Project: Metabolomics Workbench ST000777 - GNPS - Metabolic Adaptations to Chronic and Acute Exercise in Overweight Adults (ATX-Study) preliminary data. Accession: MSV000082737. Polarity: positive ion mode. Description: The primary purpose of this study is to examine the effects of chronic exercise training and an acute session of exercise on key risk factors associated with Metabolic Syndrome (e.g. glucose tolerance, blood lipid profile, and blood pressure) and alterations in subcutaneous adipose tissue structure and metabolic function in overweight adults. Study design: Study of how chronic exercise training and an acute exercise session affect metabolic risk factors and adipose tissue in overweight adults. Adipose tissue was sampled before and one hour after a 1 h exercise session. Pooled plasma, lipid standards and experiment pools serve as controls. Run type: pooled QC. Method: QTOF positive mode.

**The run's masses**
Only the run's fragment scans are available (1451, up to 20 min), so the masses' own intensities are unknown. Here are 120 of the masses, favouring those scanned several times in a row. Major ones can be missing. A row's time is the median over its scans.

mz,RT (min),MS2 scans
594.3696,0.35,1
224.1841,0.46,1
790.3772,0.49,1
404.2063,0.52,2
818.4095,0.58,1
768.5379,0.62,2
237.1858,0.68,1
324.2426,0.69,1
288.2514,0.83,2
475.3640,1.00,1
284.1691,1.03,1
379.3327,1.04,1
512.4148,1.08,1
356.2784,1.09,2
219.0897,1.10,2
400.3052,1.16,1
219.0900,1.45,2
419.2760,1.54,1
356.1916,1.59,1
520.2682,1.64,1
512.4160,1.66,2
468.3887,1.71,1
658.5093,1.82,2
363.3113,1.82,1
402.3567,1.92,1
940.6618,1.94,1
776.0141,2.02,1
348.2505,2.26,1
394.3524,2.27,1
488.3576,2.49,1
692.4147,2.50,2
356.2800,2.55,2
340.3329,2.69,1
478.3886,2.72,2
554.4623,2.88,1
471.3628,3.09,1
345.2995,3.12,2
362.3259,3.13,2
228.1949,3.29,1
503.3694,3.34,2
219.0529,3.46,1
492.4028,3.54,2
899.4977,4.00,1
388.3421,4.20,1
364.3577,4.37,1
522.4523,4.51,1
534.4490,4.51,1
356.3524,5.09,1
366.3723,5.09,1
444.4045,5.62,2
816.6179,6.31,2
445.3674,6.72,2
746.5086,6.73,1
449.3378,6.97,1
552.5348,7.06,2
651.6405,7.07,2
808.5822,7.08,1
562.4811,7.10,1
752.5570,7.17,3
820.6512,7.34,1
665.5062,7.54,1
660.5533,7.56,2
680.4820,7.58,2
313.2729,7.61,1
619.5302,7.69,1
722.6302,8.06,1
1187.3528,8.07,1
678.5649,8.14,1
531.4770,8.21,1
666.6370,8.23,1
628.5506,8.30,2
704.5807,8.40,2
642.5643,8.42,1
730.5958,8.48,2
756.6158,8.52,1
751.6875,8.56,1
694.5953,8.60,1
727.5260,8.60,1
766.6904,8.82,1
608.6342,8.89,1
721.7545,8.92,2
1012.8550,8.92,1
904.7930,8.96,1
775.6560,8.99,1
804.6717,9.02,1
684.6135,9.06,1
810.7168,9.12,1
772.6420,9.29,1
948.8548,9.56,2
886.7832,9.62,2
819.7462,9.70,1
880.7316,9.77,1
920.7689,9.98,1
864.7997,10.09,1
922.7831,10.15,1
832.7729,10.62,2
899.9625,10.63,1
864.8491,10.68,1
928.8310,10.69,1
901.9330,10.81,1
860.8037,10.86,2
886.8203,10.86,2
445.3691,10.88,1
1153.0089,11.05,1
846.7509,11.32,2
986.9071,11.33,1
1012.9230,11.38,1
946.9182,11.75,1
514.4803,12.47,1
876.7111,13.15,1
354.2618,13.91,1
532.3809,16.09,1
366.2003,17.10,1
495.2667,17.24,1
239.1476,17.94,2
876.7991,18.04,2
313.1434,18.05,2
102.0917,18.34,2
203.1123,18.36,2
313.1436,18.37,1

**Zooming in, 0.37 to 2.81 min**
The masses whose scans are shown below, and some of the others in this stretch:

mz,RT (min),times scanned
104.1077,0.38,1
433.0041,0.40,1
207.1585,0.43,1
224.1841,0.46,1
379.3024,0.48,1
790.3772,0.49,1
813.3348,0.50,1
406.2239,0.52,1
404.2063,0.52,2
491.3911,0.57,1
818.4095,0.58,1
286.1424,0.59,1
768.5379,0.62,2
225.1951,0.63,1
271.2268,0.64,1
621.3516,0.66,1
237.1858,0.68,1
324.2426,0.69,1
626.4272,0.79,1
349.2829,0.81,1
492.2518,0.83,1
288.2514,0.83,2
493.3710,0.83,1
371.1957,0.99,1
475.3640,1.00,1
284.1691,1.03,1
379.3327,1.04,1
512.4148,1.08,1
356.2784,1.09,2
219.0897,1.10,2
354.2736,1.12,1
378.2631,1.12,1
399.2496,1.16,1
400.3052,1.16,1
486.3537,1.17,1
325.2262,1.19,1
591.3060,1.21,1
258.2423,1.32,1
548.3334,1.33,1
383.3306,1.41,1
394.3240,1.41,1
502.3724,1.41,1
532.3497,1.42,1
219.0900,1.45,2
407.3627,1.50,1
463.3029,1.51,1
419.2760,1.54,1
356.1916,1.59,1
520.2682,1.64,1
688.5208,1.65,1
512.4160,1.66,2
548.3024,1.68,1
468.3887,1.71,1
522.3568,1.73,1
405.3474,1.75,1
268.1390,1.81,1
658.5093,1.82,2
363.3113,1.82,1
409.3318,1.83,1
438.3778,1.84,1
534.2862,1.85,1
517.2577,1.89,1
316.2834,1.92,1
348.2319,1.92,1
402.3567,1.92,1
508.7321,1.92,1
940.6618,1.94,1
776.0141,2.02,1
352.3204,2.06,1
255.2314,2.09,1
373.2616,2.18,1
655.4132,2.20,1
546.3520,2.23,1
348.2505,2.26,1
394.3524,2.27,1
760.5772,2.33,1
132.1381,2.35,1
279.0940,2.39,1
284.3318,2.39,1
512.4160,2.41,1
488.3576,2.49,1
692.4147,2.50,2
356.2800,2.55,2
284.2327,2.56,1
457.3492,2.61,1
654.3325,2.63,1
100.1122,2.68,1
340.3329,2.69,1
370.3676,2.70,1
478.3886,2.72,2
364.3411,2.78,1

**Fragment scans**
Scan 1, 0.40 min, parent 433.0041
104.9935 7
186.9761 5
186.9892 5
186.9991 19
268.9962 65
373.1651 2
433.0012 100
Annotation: Likely salt cluster ion: C10H15O10Na6+. Estimated probability 0.83.

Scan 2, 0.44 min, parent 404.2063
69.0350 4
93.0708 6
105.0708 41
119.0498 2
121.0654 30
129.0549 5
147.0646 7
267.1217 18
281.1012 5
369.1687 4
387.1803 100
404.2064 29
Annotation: Likely formula C22H26O6 ([M+NH4]+, ion C22H30NO6+). Estimated probability 0.99.
Candidates for C22H26O6 [M+NH4]+, with the chance of each:
  Cc1ccc(C2OC3COC(c4ccc(C)cc4)OC3C(C(O)CO)O2)cc1: 0.47
  Cc1cccc(C2OC3COC(c4cccc(C)c4)OC3C(C(O)CO)O2)c1: 0.06
  Cc1ccccc1C1OC2COC(c3ccccc3C)OC2C(C(O)CO)O1: 0.05
  Cc1ccc(C2OCC(C3OC(c4ccc(C)cc4)OC3C(O)CO)O2)cc1: 0.04
  other: 0.38

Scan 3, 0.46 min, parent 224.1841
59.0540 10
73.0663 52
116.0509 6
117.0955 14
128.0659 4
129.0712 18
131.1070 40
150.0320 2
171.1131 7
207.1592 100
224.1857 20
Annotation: Precursor loses NH3 to 207.1592. Peaks explained: 207.1592 C10H23O4+, 131.1070 C7H15O2+. Likely formula C10H22O4 ([M+NH4]+, ion C10H26NO4+). Estimated probability 0.77.
Candidates for C10H22O4 [M+NH4]+, with the chance of each:
  3-[3-(3-methoxypropoxy)propoxy]propan-1-ol, COCCCOCCCOCCCO: 0.14
  COCC(C)OCC(C)OCC(C)O: 0.10
  other: 0.76

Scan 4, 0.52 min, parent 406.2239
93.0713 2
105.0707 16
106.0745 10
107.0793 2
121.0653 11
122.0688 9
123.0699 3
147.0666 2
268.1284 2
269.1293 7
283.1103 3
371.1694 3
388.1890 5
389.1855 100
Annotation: Low-mass fragments fit 121.0653 C8H9O+, 105.0707 C8H9+.

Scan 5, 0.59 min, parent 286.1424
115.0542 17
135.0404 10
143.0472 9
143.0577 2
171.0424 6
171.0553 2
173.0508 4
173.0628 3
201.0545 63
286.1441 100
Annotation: [M+H]+, C17H19NO3, O=C(C=CC=Cc1ccc2c(c1)OCO2)N1CCCCC1, Piperine [level 2] A positional isomer or stereoisomer could give the same spectrum.

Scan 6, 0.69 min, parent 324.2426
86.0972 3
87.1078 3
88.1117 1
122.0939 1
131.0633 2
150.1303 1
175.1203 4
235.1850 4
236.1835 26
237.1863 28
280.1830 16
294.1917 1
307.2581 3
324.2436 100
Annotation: Best ion formula, uncertain: C21H30N3+.

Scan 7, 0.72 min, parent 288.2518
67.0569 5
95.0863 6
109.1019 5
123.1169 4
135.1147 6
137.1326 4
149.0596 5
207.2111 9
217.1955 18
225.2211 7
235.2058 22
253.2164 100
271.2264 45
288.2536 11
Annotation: Fragment formulas: 271.2264 C16H31O3+, 253.2164 C16H29O2+, 235.2058 C16H27O+. Likely formula C16H30O3 ([M+NH4]+, ion C16H34NO3+). Estimated probability 0.95.

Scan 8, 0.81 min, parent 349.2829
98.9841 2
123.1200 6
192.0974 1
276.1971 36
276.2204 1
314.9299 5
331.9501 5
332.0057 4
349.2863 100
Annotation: Candidate ion formulas, none certain: C21H37N2O2+ 0.14.

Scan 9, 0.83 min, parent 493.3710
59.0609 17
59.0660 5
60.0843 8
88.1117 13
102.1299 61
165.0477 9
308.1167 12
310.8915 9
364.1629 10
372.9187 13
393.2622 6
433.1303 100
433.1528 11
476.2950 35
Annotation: Low-mass fragments fit 88.1117 C5H14N+, 59.0609 C2H7N2+.

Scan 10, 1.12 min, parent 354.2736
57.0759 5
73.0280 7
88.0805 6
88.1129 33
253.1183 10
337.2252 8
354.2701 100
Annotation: Low-mass fragments fit 88.1129 C5H14N+, 73.0280 C3H5O2+.

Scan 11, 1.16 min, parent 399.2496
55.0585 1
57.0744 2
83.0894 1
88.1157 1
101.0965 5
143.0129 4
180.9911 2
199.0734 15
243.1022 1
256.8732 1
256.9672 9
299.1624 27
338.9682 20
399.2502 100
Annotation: [M+H]+ of C18H39O7P, probably Tri(butoxyethyl)phosphate, CCCCOCCOP(=O)(OCCOCCCC)OCCOCCCC. Estimated probability 0.82.
Candidates for C18H39O7P [M+H]+, with the chance of each:
  Tri(butoxyethyl)phosphate, CCCCOCCOP(=O)(OCCOCCCC)OCCOCCCC: 0.82
  other: 0.18

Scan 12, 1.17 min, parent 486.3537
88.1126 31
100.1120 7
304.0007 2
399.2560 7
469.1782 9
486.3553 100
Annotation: Low-mass fragments fit 100.1120 C6H14N+, 88.1126 C5H14N+.

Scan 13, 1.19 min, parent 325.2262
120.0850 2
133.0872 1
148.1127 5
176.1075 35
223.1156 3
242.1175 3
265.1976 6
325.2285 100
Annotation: Low-mass fragments fit 148.1127 C10H14N+. Candidate ion formulas, none certain: C21H29N2O+ 0.44.

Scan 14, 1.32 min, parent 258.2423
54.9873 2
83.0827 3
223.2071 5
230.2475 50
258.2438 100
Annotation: The ion is C15H32NO2+. Estimated probability 0.98.

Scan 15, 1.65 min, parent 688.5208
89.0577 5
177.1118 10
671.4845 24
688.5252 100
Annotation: Best ion formula, uncertain: C34H74NO12+.

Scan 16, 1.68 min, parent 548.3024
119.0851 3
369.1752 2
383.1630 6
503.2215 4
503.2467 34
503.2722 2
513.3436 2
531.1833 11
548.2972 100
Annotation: Precursor loses C2H7N to 503.2467. Low-mass fragments fit 119.0851 C9H11+.

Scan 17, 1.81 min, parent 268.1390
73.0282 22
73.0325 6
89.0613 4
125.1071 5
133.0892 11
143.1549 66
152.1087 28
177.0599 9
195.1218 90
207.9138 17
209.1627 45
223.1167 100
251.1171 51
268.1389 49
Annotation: Low-mass fragments fit 125.1071 C7H13N2+, 73.0282 C3H5O2+.

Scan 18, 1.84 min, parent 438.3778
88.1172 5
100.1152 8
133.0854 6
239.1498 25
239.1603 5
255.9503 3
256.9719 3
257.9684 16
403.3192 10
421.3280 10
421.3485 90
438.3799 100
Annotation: Best ion formula, uncertain: C23H52NO6+. The call may need more than this one scan.

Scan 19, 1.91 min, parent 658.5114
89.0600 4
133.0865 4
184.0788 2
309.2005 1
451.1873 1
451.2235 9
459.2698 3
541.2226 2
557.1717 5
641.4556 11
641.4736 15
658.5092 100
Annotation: Low-mass fragments fit 133.0865 C6H13O3+, 89.0600 C4H9O2+. Commonly read as 133.0865 (polyethylene glycol unit), 89.0600 (polyethylene glycol unit), though other structures fit.

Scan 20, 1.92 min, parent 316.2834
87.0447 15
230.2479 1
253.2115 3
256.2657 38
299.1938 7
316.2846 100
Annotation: Best ion formula, uncertain: C18H38NO3+.

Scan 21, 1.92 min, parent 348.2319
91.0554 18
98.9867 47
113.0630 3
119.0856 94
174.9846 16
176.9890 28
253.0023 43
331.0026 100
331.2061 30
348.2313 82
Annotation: Precursor loses NH3 to 331.2061. Low-mass fragments fit 119.0856 C9H11+.

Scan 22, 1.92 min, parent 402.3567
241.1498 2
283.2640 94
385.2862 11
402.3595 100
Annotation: The ion is C23H48NO4+. Estimated probability 0.97.

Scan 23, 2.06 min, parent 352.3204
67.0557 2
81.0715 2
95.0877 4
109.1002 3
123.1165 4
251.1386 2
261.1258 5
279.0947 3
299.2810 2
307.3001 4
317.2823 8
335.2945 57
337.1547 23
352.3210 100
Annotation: The ion is C22H42NO2+. Estimated probability 0.95.

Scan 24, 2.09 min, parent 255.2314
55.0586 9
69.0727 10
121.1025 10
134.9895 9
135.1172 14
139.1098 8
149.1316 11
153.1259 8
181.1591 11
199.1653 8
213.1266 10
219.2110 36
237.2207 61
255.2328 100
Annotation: Peaks explained: 237.2207 C16H29O+, 219.2110 C16H27+, 135.1172 C10H15+. The ion is C16H31O2+. Estimated probability 1.00.

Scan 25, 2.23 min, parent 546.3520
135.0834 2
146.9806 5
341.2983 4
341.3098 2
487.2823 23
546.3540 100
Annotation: Likely the lipid LPC 18:0 (C26H54NO7P, [M+Na]+). Estimated probability 0.74.

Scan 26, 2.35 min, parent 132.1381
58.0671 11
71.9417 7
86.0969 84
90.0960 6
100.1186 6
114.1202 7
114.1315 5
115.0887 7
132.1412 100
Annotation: Precursor loses C2H6O to 86.0969. Low-mass fragments fit 86.0969 C5H12N+. Commonly read as 86.0969 (leucine or isoleucine immonium), though other structures fit. Candidate ion formulas, none certain: C7H18NO+ 0.63.

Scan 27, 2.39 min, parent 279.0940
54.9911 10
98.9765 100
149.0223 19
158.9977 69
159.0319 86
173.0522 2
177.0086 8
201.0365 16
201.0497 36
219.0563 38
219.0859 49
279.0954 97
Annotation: Reads as metal adduct ion. Estimated probability 0.62.

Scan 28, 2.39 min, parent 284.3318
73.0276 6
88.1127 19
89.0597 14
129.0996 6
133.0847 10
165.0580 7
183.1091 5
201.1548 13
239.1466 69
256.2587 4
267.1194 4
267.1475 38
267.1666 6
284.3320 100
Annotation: Low-mass fragments fit 88.1127 C5H14N+, 73.0276 C3H5O2+.

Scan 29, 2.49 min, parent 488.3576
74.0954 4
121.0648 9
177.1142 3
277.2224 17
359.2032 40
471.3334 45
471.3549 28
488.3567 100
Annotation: Peaks explained: 471.3334 C26H47O7+, 121.0648 C8H9O+. The ion is C26H50NO7+. Estimated probability 0.99.

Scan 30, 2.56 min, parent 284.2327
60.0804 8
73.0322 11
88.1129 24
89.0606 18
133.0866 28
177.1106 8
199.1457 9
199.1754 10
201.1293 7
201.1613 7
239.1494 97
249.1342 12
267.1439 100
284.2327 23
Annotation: Low-mass fragments fit 89.0606 C4H9O2+, 88.1129 C5H14N+, 60.0804 C3H10N+. Commonly read as 89.0606 (polyethylene glycol unit), though other structures fit.

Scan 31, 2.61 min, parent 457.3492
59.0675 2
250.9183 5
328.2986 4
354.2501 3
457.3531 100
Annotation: The ion is C24H50NaO6+. This ion alone may not settle the call.

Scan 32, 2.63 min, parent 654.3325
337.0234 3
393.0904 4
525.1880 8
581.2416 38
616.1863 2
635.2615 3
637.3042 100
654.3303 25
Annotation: Tentatively CC(C)(C)c1ccc(OP2(=O)OCC3(CO2)COP(=O)(Oc2ccc(C(C)(C)C)cc2C(C)(C)C)OC3)c(C(C)(C)C)c1 (C33H50O8P2, [M+NH4]+). Estimated probability 0.63.
Candidates for C33H50O8P2 [M+NH4]+, with the chance of each:
  CC(C)(C)c1ccc(OP2(=O)OCC3(CO2)COP(=O)(Oc2ccc(C(C)(C)C)cc2C(C)(C)C)OC3)c(C(C)(C)C)c1: 0.63
  other: 0.37

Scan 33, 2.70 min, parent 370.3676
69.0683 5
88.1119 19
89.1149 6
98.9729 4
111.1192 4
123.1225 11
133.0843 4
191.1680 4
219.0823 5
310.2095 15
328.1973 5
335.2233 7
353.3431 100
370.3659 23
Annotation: Fragments: 353.3431 C23H45O2+, 88.1119 C5H14N+. The ion is C23H48NO2+. Estimated probability 0.94.

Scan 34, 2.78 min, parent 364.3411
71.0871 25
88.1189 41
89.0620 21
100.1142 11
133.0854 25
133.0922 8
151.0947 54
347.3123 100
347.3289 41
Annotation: Best ion formula, uncertain: C20H46NO4+. The call may need more than this one scan.

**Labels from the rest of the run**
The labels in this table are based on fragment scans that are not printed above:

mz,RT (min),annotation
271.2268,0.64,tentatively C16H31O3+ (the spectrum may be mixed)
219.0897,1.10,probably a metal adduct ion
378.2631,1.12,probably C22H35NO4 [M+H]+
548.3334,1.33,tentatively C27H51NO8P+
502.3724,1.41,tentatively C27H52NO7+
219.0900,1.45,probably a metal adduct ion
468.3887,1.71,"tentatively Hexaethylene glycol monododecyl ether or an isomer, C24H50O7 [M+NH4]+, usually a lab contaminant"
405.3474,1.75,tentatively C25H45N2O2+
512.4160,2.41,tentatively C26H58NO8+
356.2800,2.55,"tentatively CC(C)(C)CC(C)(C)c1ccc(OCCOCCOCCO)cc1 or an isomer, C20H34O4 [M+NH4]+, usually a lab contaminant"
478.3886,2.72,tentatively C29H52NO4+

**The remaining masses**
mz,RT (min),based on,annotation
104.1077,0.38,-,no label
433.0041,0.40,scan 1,probably a salt cluster ion
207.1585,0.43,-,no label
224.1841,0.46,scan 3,probably C10H22O4 [M+NH4]+
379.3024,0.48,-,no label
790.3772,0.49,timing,probably [2M+NH4]+ of the molecule that gives 404.2063 (C22H26O6)
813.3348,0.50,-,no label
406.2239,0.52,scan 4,no label
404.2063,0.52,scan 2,probably C22H26O6 [M+NH4]+
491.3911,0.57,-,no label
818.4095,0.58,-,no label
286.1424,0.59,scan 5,"putatively Piperine, C17H19NO3 [M+H]+"
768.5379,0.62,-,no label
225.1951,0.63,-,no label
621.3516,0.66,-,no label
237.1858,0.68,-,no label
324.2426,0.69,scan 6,tentatively C21H30N3+
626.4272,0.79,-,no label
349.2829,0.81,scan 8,no label
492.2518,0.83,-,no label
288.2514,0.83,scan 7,probably C16H30O3 [M+NH4]+
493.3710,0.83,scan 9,no label
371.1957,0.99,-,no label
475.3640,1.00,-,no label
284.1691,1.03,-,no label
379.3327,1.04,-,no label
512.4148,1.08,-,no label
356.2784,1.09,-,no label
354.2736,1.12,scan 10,no label
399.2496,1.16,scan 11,"likely Tri(butoxyethyl)phosphate, C18H39O7P [M+H]+, usually a lab contaminant"
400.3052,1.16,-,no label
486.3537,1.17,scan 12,no label
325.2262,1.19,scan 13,no label
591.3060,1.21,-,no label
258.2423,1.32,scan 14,C15H32NO2+
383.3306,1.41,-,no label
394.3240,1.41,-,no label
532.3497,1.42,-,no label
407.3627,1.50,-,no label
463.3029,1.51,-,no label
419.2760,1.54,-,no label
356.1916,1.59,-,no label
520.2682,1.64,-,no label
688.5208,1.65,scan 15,tentatively C34H74NO12+
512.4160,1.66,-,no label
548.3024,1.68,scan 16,no label
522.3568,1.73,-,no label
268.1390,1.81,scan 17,no label
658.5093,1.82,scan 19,no label
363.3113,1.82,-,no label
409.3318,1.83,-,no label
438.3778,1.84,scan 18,tentatively C23H52NO6+
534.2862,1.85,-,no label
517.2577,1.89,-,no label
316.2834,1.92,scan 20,tentatively C18H38NO3+
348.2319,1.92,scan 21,no label
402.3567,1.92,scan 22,C23H48NO4+
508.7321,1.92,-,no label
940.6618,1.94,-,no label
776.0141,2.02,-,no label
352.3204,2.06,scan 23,C22H42NO2+
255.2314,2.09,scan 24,C16H31O2+
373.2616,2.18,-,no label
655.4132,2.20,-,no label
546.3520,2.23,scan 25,"likely LPC 18:0, C26H54NO7P [M+Na]+"
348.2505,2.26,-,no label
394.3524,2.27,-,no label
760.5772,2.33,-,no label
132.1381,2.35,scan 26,no label
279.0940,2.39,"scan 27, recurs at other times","probably a metal adduct ion (perhaps background, or a peak's tail)"
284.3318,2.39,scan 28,no label
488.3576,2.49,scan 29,C26H50NO7+
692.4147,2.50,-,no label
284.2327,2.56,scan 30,no label
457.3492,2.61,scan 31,probably C24H50NaO6+
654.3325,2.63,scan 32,"tentatively CC(C)(C)c1ccc(OP2(=O)OCC3(CO2)COP(=O)(Oc2ccc(C(C)(C)C)cc2C(C)(C)C)OC3)c(C(C)(C)C)c1, C33H50O8P2 [M+NH4]+, usually a lab contaminant"
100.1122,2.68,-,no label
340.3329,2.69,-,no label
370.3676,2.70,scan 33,C23H48NO2+
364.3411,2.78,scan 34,tentatively C20H46NO4+

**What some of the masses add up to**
- At 0.52 min, 2 masses probably come from one molecule, C22H26O6: 404.2063 [M+NH4]+ and 790.3772 [2M+NH4]+.